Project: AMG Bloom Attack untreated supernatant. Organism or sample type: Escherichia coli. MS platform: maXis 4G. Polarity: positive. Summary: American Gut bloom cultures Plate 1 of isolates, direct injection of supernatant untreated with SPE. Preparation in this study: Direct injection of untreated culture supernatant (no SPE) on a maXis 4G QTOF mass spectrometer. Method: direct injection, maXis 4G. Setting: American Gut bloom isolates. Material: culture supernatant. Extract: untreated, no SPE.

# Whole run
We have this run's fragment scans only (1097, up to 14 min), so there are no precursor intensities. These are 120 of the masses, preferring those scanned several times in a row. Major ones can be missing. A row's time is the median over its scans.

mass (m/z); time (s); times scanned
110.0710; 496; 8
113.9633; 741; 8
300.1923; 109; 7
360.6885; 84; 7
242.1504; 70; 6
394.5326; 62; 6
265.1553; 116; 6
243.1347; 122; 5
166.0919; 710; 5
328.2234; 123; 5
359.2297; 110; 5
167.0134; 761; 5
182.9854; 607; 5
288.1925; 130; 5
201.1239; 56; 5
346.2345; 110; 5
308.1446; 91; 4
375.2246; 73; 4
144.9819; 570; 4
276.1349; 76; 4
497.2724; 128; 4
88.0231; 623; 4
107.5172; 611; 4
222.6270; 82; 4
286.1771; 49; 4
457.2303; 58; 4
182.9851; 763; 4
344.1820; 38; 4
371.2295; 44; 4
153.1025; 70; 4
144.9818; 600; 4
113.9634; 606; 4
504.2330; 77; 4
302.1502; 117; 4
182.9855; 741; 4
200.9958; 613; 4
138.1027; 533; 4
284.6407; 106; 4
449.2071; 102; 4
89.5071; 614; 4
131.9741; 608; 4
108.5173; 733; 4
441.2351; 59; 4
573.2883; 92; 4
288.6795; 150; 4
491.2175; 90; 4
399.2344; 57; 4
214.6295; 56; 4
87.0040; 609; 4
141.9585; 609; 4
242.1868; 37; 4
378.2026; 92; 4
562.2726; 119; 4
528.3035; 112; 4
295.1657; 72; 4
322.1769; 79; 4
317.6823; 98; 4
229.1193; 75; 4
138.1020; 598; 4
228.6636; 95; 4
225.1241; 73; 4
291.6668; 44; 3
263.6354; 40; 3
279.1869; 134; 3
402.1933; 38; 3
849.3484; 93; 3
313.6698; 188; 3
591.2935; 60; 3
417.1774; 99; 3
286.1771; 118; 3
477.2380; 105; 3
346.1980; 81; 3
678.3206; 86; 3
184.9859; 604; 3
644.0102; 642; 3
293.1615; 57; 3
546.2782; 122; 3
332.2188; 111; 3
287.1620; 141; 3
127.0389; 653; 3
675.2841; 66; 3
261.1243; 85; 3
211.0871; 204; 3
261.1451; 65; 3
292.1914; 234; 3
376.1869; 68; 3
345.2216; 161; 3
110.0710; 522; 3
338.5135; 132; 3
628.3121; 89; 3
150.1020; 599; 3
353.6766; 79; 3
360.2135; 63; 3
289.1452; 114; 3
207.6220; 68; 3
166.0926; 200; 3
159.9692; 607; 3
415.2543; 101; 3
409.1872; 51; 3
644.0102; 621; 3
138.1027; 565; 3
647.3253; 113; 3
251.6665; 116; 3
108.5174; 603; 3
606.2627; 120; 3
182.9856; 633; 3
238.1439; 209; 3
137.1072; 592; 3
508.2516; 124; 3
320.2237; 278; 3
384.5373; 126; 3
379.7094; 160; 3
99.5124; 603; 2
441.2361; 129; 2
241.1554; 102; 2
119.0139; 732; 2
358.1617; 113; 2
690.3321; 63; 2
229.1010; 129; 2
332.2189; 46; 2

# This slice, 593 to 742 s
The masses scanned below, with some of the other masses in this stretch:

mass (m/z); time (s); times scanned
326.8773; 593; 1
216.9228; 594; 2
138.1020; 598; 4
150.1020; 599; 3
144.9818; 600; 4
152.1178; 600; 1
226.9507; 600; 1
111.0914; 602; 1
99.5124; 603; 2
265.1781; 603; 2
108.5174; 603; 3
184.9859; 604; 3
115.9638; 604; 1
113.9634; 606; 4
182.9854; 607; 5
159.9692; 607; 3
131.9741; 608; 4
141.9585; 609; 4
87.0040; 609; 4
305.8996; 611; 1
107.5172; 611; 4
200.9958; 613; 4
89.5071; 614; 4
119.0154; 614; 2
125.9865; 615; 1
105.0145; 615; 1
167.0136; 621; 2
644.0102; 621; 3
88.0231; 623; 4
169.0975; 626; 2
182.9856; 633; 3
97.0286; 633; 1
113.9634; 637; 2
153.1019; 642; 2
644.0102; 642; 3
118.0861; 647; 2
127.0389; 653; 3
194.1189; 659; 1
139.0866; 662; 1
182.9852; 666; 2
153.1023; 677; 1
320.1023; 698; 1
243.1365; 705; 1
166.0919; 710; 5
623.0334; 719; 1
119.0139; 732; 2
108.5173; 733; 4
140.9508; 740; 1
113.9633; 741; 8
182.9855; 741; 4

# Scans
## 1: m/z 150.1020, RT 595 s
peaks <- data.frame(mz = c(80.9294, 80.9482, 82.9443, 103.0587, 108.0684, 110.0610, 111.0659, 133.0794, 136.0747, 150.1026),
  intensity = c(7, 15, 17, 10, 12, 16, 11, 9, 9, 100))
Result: Tentative composition C8H12N3+. This scan alone may not settle the call.

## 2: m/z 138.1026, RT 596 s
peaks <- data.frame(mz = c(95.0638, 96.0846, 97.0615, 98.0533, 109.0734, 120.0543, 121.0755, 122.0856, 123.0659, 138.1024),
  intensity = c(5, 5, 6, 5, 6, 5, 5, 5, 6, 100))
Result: Mass differences fit NH3 to 121.0755. Likely formula C7H11N3 ([M+H]+, ion C7H12N3+).

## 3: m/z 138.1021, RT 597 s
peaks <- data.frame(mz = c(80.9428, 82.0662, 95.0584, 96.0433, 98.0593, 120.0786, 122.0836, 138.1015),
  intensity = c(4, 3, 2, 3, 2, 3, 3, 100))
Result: Composition C7H12N3+; not identified further. This scan alone may not settle the call.

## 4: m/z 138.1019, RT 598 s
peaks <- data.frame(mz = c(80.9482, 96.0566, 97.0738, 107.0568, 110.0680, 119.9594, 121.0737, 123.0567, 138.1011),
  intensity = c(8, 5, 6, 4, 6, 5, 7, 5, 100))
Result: Composition C7H12N3+; not identified further. This scan alone may not settle the call.

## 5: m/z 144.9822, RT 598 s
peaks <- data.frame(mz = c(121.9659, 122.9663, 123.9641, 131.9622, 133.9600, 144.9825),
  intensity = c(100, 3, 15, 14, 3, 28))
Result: Likely inorganic or metal-containing ion.

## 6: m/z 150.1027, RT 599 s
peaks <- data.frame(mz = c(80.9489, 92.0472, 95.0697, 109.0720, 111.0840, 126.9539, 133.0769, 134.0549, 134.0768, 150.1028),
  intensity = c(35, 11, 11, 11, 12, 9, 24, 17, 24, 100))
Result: Mass differences fit NH3 to 133.0769. Tentative composition C8H12N3+. This scan alone may not settle the call.

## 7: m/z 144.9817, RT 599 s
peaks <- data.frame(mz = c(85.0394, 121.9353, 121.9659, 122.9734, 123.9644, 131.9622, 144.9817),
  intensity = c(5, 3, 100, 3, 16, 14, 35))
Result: Likely inorganic or metal-containing ion.

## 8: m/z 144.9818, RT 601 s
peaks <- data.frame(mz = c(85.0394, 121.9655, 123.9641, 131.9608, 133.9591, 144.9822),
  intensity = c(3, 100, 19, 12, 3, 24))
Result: Likely inorganic or metal-containing ion.

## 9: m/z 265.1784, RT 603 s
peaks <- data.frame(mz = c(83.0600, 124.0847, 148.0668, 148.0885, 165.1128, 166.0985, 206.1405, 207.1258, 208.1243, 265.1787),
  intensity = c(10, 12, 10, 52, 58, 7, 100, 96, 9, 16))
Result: Tentative composition C12H21N6O+. Another ion of the same compound would help confirm this.

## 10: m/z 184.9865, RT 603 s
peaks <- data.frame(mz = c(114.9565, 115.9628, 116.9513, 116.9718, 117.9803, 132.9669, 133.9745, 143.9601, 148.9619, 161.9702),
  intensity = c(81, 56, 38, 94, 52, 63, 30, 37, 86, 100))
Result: Likely inorganic or metal-containing ion.

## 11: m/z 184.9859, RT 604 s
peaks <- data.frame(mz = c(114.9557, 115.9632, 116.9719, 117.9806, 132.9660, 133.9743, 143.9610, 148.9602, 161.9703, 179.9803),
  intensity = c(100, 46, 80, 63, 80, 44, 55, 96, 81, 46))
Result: Likely inorganic or metal-containing ion.

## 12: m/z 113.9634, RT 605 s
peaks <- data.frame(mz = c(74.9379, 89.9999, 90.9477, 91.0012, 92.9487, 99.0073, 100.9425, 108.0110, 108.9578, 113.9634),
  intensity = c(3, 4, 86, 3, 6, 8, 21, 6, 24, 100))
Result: Likely inorganic or metal-containing ion.

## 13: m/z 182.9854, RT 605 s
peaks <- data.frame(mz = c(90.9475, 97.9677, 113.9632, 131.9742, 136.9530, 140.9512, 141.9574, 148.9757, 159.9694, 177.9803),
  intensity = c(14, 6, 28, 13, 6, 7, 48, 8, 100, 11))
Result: Likely inorganic or metal-containing ion.

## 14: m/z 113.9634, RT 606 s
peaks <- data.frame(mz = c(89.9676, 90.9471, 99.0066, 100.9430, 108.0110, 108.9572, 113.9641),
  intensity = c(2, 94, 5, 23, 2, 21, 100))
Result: Likely inorganic or metal-containing ion.

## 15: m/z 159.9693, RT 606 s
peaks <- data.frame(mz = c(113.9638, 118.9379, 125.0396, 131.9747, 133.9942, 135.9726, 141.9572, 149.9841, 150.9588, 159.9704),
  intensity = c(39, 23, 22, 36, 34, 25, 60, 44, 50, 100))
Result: Likely inorganic or metal-containing ion.

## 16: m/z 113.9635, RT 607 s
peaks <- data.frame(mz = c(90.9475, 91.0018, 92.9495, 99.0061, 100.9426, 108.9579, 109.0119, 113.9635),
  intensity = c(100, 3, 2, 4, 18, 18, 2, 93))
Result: Likely inorganic or metal-containing ion.

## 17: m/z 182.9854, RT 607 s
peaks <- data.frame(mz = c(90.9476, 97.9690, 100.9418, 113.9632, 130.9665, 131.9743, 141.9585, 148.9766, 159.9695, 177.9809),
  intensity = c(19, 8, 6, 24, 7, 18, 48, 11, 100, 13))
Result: Likely inorganic or metal-containing ion.

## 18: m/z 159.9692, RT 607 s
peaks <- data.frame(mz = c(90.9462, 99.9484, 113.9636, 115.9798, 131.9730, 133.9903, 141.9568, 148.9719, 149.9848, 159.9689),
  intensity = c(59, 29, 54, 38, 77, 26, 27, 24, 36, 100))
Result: Likely inorganic or metal-containing ion.

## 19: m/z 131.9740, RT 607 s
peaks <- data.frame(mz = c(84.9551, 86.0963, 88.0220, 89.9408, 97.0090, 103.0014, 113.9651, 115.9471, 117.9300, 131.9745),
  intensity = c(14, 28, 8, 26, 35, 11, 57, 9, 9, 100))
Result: Likely inorganic or metal-containing ion.

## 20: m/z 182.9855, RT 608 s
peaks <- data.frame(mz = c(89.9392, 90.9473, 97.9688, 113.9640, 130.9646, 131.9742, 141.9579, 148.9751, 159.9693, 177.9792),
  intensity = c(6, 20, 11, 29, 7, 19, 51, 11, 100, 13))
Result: Likely inorganic or metal-containing ion.

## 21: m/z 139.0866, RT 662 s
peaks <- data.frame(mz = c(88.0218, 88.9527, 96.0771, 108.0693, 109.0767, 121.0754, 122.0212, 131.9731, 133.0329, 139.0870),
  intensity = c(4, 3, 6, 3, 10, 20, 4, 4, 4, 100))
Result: Mass differences fit H2O to 121.0754, CH2O to 109.0767. Likely formula C7H10N2O ([M+H]+, ion C7H11N2O+).

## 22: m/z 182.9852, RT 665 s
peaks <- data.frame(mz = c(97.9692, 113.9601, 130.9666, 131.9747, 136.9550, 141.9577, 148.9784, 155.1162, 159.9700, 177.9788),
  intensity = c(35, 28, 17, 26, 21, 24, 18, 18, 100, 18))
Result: Likely inorganic or metal-containing ion.

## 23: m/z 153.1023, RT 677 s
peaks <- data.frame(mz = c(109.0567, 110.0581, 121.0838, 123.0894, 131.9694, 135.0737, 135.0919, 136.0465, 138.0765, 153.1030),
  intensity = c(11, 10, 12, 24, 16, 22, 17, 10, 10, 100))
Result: Mass differences fit H2O to 135.0919. Likely formula C8H12N2O ([M+H]+, ion C8H13N2O+).

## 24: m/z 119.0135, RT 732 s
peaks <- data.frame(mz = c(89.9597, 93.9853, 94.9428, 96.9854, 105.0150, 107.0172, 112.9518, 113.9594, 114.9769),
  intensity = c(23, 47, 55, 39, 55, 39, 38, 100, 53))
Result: Likely inorganic or metal-containing ion.

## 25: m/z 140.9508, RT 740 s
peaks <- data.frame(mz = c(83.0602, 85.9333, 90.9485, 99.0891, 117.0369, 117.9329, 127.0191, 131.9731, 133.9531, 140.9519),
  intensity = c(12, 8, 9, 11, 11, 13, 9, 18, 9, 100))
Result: Likely inorganic or metal-containing ion.

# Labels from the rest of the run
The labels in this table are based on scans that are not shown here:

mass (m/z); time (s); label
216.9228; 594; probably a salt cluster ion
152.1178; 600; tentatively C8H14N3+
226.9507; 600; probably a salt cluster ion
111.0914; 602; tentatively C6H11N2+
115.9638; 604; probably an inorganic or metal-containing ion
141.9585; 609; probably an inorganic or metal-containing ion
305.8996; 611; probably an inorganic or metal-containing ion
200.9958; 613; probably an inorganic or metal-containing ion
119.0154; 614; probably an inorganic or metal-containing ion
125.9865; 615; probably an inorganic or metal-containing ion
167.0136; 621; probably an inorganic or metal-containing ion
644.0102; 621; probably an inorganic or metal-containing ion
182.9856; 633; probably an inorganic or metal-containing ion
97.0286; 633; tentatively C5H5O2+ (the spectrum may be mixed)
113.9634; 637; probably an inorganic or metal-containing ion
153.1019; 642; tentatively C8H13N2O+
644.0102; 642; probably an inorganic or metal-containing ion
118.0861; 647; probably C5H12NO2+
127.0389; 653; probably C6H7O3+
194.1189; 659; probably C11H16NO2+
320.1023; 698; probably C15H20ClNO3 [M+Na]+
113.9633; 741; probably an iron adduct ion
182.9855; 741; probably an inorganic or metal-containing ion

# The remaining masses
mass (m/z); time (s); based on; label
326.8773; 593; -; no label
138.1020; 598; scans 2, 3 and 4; probably C7H11N3 [M+H]+
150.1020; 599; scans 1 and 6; tentatively C8H12N3+
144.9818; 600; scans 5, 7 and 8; probably an inorganic or metal-containing ion
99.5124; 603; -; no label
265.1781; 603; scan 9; tentatively C12H21N6O+
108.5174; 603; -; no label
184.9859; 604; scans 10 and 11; probably an inorganic or metal-containing ion
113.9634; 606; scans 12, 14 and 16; probably an inorganic or metal-containing ion
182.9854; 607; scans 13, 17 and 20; probably an inorganic or metal-containing ion
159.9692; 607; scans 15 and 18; probably an inorganic or metal-containing ion
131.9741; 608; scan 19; probably an inorganic or metal-containing ion
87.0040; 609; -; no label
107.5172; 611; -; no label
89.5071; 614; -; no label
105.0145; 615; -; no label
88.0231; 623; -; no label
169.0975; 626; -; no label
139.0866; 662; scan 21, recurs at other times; probably C7H10N2O [M+H]+ (perhaps background, or a peak's tail)
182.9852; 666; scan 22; probably an inorganic or metal-containing ion
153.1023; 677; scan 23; probably C8H12N2O [M+H]+
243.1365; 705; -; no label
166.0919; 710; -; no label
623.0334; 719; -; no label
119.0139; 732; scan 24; probably an inorganic or metal-containing ion
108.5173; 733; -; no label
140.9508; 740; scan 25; probably an inorganic or metal-containing ion